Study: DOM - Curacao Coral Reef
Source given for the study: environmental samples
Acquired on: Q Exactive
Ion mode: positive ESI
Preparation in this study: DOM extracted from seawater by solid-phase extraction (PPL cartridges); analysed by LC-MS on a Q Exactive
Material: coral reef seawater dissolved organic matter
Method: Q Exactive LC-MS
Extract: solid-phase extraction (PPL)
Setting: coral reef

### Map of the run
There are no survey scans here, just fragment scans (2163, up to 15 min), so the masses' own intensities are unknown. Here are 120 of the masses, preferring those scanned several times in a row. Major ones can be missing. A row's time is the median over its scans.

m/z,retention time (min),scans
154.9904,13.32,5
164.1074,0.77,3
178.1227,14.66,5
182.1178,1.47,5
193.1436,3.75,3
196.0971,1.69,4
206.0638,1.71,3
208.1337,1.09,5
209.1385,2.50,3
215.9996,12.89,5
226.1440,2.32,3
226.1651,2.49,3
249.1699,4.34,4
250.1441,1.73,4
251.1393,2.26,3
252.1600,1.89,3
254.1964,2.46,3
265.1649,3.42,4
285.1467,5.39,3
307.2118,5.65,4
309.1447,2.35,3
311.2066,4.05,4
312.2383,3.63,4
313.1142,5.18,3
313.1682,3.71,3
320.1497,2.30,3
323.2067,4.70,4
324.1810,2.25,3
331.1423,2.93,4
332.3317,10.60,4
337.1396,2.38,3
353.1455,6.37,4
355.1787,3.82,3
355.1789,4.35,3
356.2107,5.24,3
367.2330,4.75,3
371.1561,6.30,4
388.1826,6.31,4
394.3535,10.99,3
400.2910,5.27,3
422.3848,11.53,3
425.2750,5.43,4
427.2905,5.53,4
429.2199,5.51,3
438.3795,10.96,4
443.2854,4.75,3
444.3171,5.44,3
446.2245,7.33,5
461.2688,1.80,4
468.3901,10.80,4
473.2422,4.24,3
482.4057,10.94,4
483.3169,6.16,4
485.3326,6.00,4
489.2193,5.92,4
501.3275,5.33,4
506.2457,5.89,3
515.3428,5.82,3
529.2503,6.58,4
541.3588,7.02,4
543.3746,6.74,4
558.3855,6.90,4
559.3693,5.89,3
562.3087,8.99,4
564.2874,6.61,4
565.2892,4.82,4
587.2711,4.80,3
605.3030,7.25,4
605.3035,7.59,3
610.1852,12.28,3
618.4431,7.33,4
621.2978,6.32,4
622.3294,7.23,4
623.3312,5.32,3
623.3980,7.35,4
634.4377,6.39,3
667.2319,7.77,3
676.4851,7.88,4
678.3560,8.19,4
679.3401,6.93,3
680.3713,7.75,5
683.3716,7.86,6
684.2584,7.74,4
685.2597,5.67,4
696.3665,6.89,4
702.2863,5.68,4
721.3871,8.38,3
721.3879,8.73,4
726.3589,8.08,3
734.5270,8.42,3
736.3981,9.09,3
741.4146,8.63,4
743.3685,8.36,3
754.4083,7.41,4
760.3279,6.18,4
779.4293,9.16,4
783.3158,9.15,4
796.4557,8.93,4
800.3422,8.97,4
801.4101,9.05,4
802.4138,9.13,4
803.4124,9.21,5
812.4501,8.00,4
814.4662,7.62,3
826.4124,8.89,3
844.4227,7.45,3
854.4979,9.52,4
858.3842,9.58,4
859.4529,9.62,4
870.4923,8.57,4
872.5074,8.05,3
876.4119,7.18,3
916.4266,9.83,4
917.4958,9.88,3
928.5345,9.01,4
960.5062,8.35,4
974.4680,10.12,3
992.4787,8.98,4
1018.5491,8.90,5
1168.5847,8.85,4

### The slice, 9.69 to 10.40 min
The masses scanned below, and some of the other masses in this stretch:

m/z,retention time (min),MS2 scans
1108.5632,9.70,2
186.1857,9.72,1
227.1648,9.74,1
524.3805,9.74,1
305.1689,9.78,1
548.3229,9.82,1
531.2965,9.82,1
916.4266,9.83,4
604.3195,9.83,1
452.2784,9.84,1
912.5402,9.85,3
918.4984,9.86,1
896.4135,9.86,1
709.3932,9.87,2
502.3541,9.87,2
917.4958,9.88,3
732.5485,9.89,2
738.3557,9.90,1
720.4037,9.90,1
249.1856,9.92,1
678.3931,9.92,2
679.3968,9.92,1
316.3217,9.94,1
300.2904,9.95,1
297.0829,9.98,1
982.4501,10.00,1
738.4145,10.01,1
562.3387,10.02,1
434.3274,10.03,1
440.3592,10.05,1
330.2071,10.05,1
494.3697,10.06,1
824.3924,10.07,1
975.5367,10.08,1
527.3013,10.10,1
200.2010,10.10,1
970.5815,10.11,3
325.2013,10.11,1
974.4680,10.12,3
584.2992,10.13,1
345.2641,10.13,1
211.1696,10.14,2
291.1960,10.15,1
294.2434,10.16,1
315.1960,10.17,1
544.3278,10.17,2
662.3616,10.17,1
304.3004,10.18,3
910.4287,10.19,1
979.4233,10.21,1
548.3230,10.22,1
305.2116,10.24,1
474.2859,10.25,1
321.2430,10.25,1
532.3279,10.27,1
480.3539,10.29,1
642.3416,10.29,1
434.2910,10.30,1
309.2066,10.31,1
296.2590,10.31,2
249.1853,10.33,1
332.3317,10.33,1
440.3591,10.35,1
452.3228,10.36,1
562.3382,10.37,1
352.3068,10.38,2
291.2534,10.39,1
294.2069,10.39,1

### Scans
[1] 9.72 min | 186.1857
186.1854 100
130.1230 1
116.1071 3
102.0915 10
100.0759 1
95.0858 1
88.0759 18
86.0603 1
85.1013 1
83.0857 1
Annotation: Composition C11H24NO+; not identified further.
Assigned peaks:
- 83.0857 C6H11+
- 85.1013 C6H13+
- 88.0759 C4H10NO+ (C7H14 lost)
- 100.0759 C5H10NO+ (C6H14 lost)
- 102.0915 C5H12NO+ (C6H12 lost)
- 116.1071 C6H14NO+ (C5H10 lost)
- 130.1230 C7H16NO+ (C4H8 lost)
- 186.1854 C11H24NO+ (precursor)

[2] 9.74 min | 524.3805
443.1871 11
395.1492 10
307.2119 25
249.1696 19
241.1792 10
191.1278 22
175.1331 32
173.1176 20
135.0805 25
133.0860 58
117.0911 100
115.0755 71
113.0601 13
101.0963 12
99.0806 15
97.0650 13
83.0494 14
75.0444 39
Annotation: Ion C26H54NO9+, likely [M+NH4]+ of C26H50O9; structure open.
Assigned peaks:
- 75.0444 C3H7O2+
- 83.0494 C5H7O+
- 97.0650 C6H9O+
- 99.0806 C6H11O+
- 101.0963 C6H13O+
- 113.0601 C6H9O2+
- 115.0755 C6H11O2+
- 117.0911 C6H13O2+
- 133.0860 C6H13O3+
- 135.0805 C9H11O+
- 173.1176 C9H17O3+
- 175.1331 C9H19O3+
- 191.1278 C9H19O4+
- 241.1792 C14H25O3+
- 249.1696 C12H25O5+
- 307.2119 C15H31O6+

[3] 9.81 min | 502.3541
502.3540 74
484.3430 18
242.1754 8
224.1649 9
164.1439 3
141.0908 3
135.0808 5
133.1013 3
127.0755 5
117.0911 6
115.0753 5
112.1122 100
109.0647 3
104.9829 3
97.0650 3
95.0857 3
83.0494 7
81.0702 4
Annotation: Composition C30H48NO5+; not identified further.
Assigned peaks:
- 83.0494 C5H7O+
- 112.1122 C7H14N+
- 115.0753 C6H11O2+
- 117.0911 C6H13O2+
- 127.0755 C7H11O2+
- 135.0808 C9H11O+
- 224.1649 C13H22NO2+
- 242.1754 C13H24NO3+
- 484.3430 C30H46NO4+ (H2O lost)
- 502.3540 C30H48NO5+ (precursor)

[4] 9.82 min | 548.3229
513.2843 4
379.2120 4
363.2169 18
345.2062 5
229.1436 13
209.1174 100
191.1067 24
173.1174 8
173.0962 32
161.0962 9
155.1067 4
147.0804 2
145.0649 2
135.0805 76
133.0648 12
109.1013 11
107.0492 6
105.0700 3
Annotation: Ion C30H46NO8+, likely [M+NH4]+ of C30H42O8; structure open. Class: Benzene and substituted derivatives.
Assigned peaks:
- 107.0492 C7H7O+
- 109.1013 C8H13+
- 133.0648 C9H9O+
- 135.0805 C9H11O+
- 161.0962 C11H13O+
- 173.0962 C12H13O+
- 173.1174 C9H17O3+
- 191.1067 C12H15O2+
- 209.1174 C12H17O3+
- 229.1436 C12H21O4+
- 345.2062 C21H29O4+
- 363.2169 C21H31O5+

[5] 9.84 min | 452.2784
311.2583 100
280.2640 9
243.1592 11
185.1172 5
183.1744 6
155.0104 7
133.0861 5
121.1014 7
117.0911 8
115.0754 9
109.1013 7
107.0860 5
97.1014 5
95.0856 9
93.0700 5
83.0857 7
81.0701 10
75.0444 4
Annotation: Fragments are those of a lysophosphatidylethanolamine. Mass fits LPE 16:1, C21H42NO7P, as [M+H]+.
Assigned peaks:
- 75.0444 C3H7O2+
- 81.0701 C6H9+
- 83.0857 C6H11+
- 93.0700 C7H9+
- 95.0856 C7H11+
- 97.1014 C7H13+
- 107.0860 C8H11+
- 109.1013 C8H13+
- 115.0754 C6H11O2+
- 117.0911 C6H13O2+
- 121.1014 C9H13+
- 133.0861 C6H13O3+
- 155.0104 C3H8O5P+
- 183.1744 C12H23O+
- 185.1172 C10H17O3+
- 243.1592 C13H23O4+
- 280.2640 C18H34NO+
- 311.2583 C19H35O3+

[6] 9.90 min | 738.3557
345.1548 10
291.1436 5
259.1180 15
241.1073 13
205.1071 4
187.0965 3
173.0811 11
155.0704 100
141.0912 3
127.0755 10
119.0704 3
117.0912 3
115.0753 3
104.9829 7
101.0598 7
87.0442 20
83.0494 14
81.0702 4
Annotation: Ion C33H56NO17+, likely [M+NH4]+ of C33H52O17; structure open. Class: Carboxylic acids and derivatives.
Candidates for C33H52O17 [M+NH4]+, with the chance of each:
- COC(=O)CC(C)OC(=O)CC(C)OC(=O)CC(C)OC(=O)CC(C)OC(=O)CC(C)OC(=O)CC(C)OC(=O)CC(C)OC(=O)CC(C)O (in silico), p=19%
- none of these, p=81%
Assigned peaks:
- 81.0702 C6H9+
- 83.0494 C5H7O+
- 87.0442 C4H7O2+
- 101.0598 C5H9O2+
- 104.9829 C2HO5+
- 127.0755 C7H11O2+
- 155.0704 C8H11O3+
- 173.0811 C8H13O4+
- 205.1071 C9H17O5+
- 241.1073 C12H17O5+
- 259.1180 C12H19O6+
- 291.1436 C13H23O7+
- 345.1548 C16H25O8+

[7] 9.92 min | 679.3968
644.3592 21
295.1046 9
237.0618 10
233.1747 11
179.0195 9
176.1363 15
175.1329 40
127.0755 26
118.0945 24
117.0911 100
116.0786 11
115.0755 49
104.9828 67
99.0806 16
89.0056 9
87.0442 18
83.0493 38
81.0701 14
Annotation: Neutral losses: H2O + NH3 to 644.3592. Low-mass fragments fit 127.0755 C7H11O2+, 117.0911 C6H13O2+, 115.0755 C6H11O2+, 99.0806 C6H11O+, 87.0442 C4H7O2+, 83.0493 C5H7O+, 81.0701 C6H9+. No confident formula. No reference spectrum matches.

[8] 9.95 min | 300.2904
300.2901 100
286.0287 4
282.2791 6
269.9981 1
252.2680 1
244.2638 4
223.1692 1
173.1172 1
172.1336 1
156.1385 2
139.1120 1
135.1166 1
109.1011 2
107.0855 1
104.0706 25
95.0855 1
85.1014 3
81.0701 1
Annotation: Ion C18H38NO2+, likely [M+H]+ of C18H37NO2; structure open.
Assigned peaks:
- 81.0701 C6H9+
- 85.1014 C6H13+
- 95.0855 C7H11+
- 104.0706 C4H10NO2+
- 109.1011 C8H13+
- 139.1120 C9H15O+
- 156.1385 C9H18NO+
- 244.2638 C15H34NO+ (C3H4O lost)
- 282.2791 C18H36NO+ (H2O lost)
- 300.2901 C18H38NO2+ (precursor)

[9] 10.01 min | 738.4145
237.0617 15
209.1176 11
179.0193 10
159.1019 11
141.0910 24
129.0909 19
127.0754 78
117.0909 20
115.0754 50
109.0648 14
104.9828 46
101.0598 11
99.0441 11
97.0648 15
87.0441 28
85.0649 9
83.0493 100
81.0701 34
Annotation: Low-mass fragments fit 159.1019 C8H15O3+, 141.0910 C8H13O2+, 129.0909 C7H13O2+, 127.0754 C7H11O2+, 117.0909 C6H13O2+, 115.0754 C6H11O2+, 109.0648 C7H9O+, 101.0598 C5H9O2+, 99.0441 C5H7O2+, 97.0648 C6H9O+, 87.0441 C4H7O2+, 85.0649 C5H9O+, 83.0493 C5H7O+, 81.0701 C6H9+. No confident formula. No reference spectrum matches.

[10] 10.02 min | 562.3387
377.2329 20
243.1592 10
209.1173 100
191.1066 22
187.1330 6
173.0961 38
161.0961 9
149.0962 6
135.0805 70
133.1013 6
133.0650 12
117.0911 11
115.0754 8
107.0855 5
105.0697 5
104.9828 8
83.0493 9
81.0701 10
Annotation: Ion C31H48NO8+, likely [M+NH4]+ of C31H44O8; structure open.
Assigned peaks:
- 81.0701 C6H9+
- 83.0493 C5H7O+
- 104.9828 C2HO5+
- 105.0697 C8H9+
- 107.0855 C8H11+
- 115.0754 C6H11O2+
- 117.0911 C6H13O2+
- 133.0650 C9H9O+
- 133.1013 C10H13+
- 135.0805 C9H11O+
- 149.0962 C10H13O+
- 161.0961 C11H13O+
- 173.0961 C12H13O+
- 187.1330 C10H19O3+
- 191.1066 C12H15O2+
- 209.1173 C12H17O3+
- 243.1592 C13H23O4+
- 377.2329 C22H33O5+

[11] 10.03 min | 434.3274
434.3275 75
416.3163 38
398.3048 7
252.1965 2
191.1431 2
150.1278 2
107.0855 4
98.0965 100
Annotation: Composition C26H44NO4+; not identified further. Class: Steroids and steroid derivatives.
Assigned peaks:
- 98.0965 C6H12N+
- 398.3048 C26H40NO2+ (2 H2O lost)
- 416.3163 C26H42NO3+ (H2O lost)
- 434.3275 C26H44NO4+ (precursor)

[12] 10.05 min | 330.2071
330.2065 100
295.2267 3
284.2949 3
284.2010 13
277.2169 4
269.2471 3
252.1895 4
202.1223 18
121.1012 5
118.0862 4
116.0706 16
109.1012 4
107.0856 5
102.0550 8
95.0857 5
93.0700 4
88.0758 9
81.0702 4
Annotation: Composition C20H28NO3+; not identified further.
Assigned peaks:
- 81.0702 C6H9+
- 88.0758 C4H10NO+
- 93.0700 C7H9+
- 95.0857 C7H11+
- 102.0550 C4H8NO2+
- 107.0856 C8H11+
- 109.1012 C8H13+
- 116.0706 C5H10NO2+
- 118.0862 C5H12NO2+
- 121.1012 C9H13+
- 202.1223 C13H16NO+
- 284.2010 C19H26NO+ (CH2O2 lost)
- 330.2065 C20H28NO3+ (precursor)

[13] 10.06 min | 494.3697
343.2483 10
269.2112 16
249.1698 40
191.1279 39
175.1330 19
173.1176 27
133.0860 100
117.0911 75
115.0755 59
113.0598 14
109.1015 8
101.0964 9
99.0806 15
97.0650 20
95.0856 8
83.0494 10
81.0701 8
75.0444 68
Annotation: Ion C25H52NO8+, likely [M+NH4]+ of C25H48O8; structure open.
Assigned peaks:
- 75.0444 C3H7O2+
- 81.0701 C6H9+
- 83.0494 C5H7O+
- 95.0856 C7H11+
- 97.0650 C6H9O+
- 99.0806 C6H11O+
- 101.0964 C6H13O+
- 109.1015 C8H13+
- 113.0598 C6H9O2+
- 115.0755 C6H11O2+
- 117.0911 C6H13O2+
- 133.0860 C6H13O3+
- 173.1176 C9H17O3+
- 175.1330 C9H19O3+
- 191.1279 C9H19O4+
- 249.1698 C12H25O5+
- 269.2112 C16H29O3+

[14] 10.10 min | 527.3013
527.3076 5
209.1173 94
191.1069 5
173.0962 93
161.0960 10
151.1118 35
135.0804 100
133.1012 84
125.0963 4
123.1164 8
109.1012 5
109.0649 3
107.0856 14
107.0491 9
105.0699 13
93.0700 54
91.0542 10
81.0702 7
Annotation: Elutes with scan 10, and together they fit one molecule, C31H44O8, as [M+NH4]+ there and [M+H-H2O]+ here. The ion is then C31H43O7+.
Assigned peaks:
- 81.0702 C6H9+
- 91.0542 C7H7+
- 93.0700 C7H9+
- 105.0699 C8H9+
- 107.0491 C7H7O+
- 107.0856 C8H11+
- 109.1012 C8H13+
- 123.1164 C9H15+
- 133.1012 C10H13+
- 135.0804 C9H11O+
- 151.1118 C10H15O+
- 161.0960 C11H13O+
- 173.0962 C12H13O+
- 191.1069 C12H15O2+
- 209.1173 C12H17O3+

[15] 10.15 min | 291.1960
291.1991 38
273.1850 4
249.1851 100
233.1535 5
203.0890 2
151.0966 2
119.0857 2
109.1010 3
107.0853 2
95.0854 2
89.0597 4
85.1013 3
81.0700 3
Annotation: Composition C18H27O3+; not identified further.
Assigned peaks:
- 233.1535 C15H21O2+ (C3H6O lost)
- 249.1851 C16H25O2+ (C2H2O lost)
- 291.1991 C18H27O3+ (precursor)

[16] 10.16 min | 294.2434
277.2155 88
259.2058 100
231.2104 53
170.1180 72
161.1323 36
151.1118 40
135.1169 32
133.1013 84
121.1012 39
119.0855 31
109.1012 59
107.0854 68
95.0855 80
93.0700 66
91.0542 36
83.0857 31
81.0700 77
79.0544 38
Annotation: Composition C18H32NO2+; not identified further.
Assigned peaks:
- 79.0544 C6H7+
- 81.0700 C6H9+
- 83.0857 C6H11+
- 91.0542 C7H7+
- 93.0700 C7H9+
- 95.0855 C7H11+
- 107.0854 C8H11+
- 109.1012 C8H13+
- 119.0855 C9H11+
- 121.1012 C9H13+
- 133.1013 C10H13+
- 135.1169 C10H15+
- 151.1118 C10H15O+
- 161.1323 C12H17+
- 170.1180 C9H16NO2+
- 231.2104 C17H27+ (CH5NO2 lost)
- 259.2058 C18H27O+ (H2O + NH3 lost)
- 277.2155 C18H29O2+ (NH3 lost)

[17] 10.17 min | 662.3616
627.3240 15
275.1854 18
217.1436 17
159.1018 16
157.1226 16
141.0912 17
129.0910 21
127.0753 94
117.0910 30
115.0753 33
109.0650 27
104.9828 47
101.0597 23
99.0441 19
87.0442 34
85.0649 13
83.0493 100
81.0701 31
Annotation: Neutral losses: H2O + NH3 to 627.3240. Low-mass fragments fit 159.1018 C8H15O3+, 157.1226 C9H17O2+, 141.0912 C8H13O2+, 129.0910 C7H13O2+, 127.0753 C7H11O2+, 117.0910 C6H13O2+, 115.0753 C6H11O2+, 109.0650 C7H9O+, 101.0597 C5H9O2+, 99.0441 C5H7O2+, 87.0442 C4H7O2+, 85.0649 C5H9O+, 83.0493 C5H7O+, 81.0701 C6H9+. No confident formula. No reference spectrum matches.

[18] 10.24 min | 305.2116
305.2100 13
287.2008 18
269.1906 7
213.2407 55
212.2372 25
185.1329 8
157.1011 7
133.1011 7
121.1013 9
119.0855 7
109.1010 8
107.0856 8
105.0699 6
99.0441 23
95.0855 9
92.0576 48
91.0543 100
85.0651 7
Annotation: Composition C19H29O3+; not identified further.
Assigned peaks:
- 85.0651 C5H9O+
- 91.0543 C7H7+
- 95.0855 C7H11+
- 99.0441 C5H7O2+
- 105.0699 C8H9+
- 107.0856 C8H11+
- 109.1010 C8H13+
- 119.0855 C9H11+
- 121.1013 C9H13+
- 133.1011 C10H13+
- 157.1011 C12H13+
- 185.1329 C14H17+
- 269.1906 C19H25O+ (2 H2O lost)
- 287.2008 C19H27O2+ (H2O lost)
- 305.2100 C19H29O3+ (precursor)

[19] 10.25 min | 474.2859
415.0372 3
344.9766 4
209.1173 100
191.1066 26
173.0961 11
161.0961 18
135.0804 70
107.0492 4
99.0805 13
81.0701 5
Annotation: Composition C27H40NO6+; not identified further.
Assigned peaks:
- 81.0701 C6H9+
- 99.0805 C6H11O+
- 107.0492 C7H7O+
- 135.0804 C9H11O+
- 161.0961 C11H13O+
- 173.0961 C12H13O+
- 191.1066 C12H15O2+
- 209.1173 C12H17O3+

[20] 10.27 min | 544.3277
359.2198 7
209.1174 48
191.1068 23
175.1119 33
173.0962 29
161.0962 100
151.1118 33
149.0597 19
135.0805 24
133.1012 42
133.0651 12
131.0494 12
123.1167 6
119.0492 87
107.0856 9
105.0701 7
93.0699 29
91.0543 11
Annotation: Ion C31H46NO7+, likely [M+NH4]+ of C31H42O7; structure open.
Assigned peaks:
- 91.0543 C7H7+
- 93.0699 C7H9+
- 105.0701 C8H9+
- 107.0856 C8H11+
- 119.0492 C8H7O+
- 123.1167 C9H15+
- 131.0494 C9H7O+
- 133.0651 C9H9O+
- 133.1012 C10H13+
- 135.0805 C9H11O+
- 149.0597 C9H9O2+
- 151.1118 C10H15O+
- 161.0962 C11H13O+
- 173.0962 C12H13O+
- 175.1119 C12H15O+
- 191.1068 C12H15O2+
- 209.1174 C12H17O3+

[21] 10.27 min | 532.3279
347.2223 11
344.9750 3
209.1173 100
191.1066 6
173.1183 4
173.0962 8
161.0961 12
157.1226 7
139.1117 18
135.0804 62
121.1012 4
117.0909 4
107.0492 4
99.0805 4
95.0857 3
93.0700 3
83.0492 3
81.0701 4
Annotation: Ion C30H46NO7+, likely [M+NH4]+ of C30H42O7; structure open. Class: Benzene and substituted derivatives.
Assigned peaks:
- 107.0492 C7H7O+
- 135.0804 C9H11O+
- 139.1117 C9H15O+
- 157.1226 C9H17O2+
- 161.0961 C11H13O+
- 173.0962 C12H13O+
- 191.1066 C12H15O2+
- 209.1173 C12H17O3+
- 347.2223 C21H31O4+

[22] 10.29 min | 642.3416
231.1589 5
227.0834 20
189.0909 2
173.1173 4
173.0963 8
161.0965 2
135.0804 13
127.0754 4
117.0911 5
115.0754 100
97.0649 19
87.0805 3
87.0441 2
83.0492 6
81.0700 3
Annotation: Ranked ion formulas (unconfirmed): C32H53NO10P+ 0.61. Under C32H53NO10P+: fragments: 231.1589 C12H23O4+, 227.0834 C11H16O3P+, 173.0963 C12H13O+, 135.0804 C9H11O+, 127.0754 C7H11O2+, 117.0911 C6H13O2+, 115.0754 C6H11O2+, 97.0649 C6H9O+, 83.0492 C5H7O+. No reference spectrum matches.

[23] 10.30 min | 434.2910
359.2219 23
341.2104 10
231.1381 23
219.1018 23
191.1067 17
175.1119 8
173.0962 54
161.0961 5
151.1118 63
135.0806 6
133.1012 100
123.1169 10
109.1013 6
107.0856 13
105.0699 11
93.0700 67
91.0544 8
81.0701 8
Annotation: Composition C25H40NO5+; not identified further.
Assigned peaks:
- 81.0701 C6H9+
- 91.0544 C7H7+
- 93.0700 C7H9+
- 105.0699 C8H9+
- 107.0856 C8H11+
- 109.1013 C8H13+
- 123.1169 C9H15+
- 133.1012 C10H13+
- 135.0806 C9H11O+
- 151.1118 C10H15O+
- 161.0961 C11H13O+
- 173.0962 C12H13O+
- 175.1119 C12H15O+
- 191.1067 C12H15O2+
- 219.1018 C13H15O3+
- 231.1381 C15H19O2+
- 341.2104 C22H29O3+
- 359.2219 C22H31O4+ (C3H9NO lost)

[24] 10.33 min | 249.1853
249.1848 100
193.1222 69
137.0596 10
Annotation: [M+H]+ of C16H24O2, probably 3',5'-Bis(tert-butyl)-4'-hydroxyacetophenone, CC(=O)c1cc(C(C)(C)C)c(O)c(C(C)(C)C)c1.
Candidates for C16H24O2 [M+H]+, with the chance of each:
- 3',5'-Bis(tert-butyl)-4'-hydroxyacetophenone, CC(=O)c1cc(C(C)(C)C)c(O)c(C(C)(C)C)c1, p=86%
- 1-(3,5-dibutyl-4-hydroxyphenyl)ethanone, CCCCc1cc(C(C)=O)cc(CCCC)c1O, p=4%
- none of these, p=10%
Assigned peaks:
- 137.0596 C8H9O2+
- 193.1222 C12H17O2+ from *c1cc(C(C)=O)cc(C(C)(C)C)c1O
- 249.1848 C16H25O2+ (precursor)

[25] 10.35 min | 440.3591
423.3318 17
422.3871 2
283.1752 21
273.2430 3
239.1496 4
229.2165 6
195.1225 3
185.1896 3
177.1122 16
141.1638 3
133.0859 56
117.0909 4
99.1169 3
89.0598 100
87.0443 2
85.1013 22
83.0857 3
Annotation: Ion C22H50NO7+, likely [M+NH4]+ of C22H46O7; structure open. Class: Organooxygen compounds.
Candidates for C22H46O7 [M+NH4]+, with the chance of each:
- CCCCCCCCCCOCCOCCOCCOCCOCCOCCO, p=45%
- CC(C)CCCCCCCOCCOCCOCCOCCOCCOCCO, p=6%
- none of these, p=49%
Assigned peaks:
- 85.1013 C6H13+
- 89.0598 C4H9O2+
- 117.0909 C6H13O2+
- 133.0859 C6H13O3+
- 177.1122 C8H17O4+
- 229.2165 C14H29O2+
- 283.1752 C12H27O7+
- 423.3318 C22H47O7+ (NH3 lost)

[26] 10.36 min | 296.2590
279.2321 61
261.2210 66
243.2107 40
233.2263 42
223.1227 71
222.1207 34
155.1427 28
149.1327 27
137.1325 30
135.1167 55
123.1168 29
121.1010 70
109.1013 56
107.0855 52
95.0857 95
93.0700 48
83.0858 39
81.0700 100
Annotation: Composition C18H34NO2+; not identified further.
Assigned peaks:
- 81.0700 C6H9+
- 83.0858 C6H11+
- 93.0700 C7H9+
- 95.0857 C7H11+
- 107.0855 C8H11+
- 109.1013 C8H13+
- 121.1010 C9H13+
- 123.1168 C9H15+
- 135.1167 C10H15+
- 137.1325 C10H17+
- 149.1327 C11H17+
- 155.1427 C10H19O+
- 233.2263 C17H29+ (CH5NO2 lost)
- 243.2107 C18H27+ (2 H2O + NH3 lost)
- 261.2210 C18H29O+ (H2O + NH3 lost)
- 279.2321 C18H31O2+ (NH3 lost)

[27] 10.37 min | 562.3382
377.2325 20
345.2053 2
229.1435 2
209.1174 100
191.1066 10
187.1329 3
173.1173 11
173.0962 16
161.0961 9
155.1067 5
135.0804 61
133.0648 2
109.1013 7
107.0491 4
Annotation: Ion C31H48NO8+, likely [M+NH4]+ of C31H44O8; structure open.
Assigned peaks:
- 109.1013 C8H13+
- 135.0804 C9H11O+
- 155.1067 C9H15O2+
- 161.0961 C11H13O+
- 173.0962 C12H13O+
- 173.1173 C9H17O3+
- 191.1066 C12H15O2+
- 209.1174 C12H17O3+
- 377.2325 C22H33O5+

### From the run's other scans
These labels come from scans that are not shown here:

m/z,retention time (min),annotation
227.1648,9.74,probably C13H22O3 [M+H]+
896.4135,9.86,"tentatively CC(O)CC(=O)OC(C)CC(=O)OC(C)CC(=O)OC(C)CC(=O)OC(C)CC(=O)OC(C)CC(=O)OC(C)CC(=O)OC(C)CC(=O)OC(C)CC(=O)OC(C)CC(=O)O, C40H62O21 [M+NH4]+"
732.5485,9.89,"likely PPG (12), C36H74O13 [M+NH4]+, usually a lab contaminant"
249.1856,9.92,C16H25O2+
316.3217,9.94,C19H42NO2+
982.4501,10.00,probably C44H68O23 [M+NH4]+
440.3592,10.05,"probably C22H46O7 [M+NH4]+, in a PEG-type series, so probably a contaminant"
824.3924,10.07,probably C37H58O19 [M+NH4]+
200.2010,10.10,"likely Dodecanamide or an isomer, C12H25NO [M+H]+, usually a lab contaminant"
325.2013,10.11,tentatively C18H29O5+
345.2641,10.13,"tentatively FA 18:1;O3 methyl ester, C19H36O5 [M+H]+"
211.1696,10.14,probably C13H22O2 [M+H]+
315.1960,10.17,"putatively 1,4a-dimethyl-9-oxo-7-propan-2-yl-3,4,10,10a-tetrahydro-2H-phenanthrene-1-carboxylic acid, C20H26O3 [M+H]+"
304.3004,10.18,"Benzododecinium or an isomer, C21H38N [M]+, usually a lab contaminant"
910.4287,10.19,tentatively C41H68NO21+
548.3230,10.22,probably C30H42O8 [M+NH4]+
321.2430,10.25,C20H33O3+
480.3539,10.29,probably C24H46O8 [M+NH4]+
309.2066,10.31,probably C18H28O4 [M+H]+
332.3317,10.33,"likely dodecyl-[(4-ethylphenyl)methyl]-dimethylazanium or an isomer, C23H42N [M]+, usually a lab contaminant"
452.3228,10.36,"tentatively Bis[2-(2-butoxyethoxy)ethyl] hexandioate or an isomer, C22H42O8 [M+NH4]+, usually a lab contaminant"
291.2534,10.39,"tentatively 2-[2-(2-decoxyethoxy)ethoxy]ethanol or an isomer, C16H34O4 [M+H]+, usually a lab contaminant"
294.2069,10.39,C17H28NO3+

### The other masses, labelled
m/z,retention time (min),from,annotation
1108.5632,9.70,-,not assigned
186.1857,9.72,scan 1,C11H24NO+
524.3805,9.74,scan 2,probably C26H50O9 [M+NH4]+
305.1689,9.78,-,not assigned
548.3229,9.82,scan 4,probably C30H42O8 [M+NH4]+
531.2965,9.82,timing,probably [M+H]+ of the molecule that gives 548.3229 (C30H42O8)
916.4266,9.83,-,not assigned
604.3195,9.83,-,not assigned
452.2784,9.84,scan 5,"LPE 16:1, C21H42NO7P [M+H]+"
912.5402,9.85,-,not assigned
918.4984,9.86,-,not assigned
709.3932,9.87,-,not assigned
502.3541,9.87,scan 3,C30H48NO5+
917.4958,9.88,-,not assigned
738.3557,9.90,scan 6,probably C33H52O17 [M+NH4]+
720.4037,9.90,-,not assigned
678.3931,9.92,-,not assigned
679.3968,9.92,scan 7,not assigned
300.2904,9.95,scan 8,probably C18H37NO2 [M+H]+
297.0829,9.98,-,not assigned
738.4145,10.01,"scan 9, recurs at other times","not assigned (perhaps background, or a peak's tail)"
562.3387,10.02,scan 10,probably C31H44O8 [M+NH4]+
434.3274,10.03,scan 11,C26H44NO4+
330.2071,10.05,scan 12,C20H28NO3+
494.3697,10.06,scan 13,probably C25H48O8 [M+NH4]+
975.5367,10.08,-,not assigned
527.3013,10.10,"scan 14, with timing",probably [M+H]+ of the molecule that gives 544.3278 (C31H42O7)
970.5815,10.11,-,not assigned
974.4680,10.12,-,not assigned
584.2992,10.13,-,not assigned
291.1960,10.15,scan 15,C18H27O3+
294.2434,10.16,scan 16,C18H32NO2+
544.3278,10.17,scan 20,probably C31H42O7 [M+NH4]+
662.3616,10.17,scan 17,not assigned
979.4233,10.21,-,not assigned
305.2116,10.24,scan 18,C19H29O3+
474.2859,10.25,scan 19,C27H40NO6+
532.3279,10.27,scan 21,probably C30H42O7 [M+NH4]+
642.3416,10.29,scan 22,not assigned
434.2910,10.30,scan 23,C25H40NO5+
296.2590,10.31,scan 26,C18H34NO2+
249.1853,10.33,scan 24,"likely 3',5'-Bis(tert-butyl)-4'-hydroxyacetophenone, C16H24O2 [M+H]+, usually a lab contaminant"
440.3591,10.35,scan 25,"probably C22H46O7 [M+NH4]+, in a PEG-type series, so probably a contaminant"
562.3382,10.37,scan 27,probably C31H44O8 [M+NH4]+
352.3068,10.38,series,"likely a PEG-type polymer or detergent, one of a series with steps of C2H4O"

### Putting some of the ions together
- At 9.82 min, 2 masses probably come from one molecule, C30H42O8: 548.3229 [M+NH4]+ and 531.2965 [M+H]+.
- At 10.17 min, 2 masses probably come from one molecule, C31H42O7: 544.3278 [M+NH4]+ and 527.3013 [M+H]+.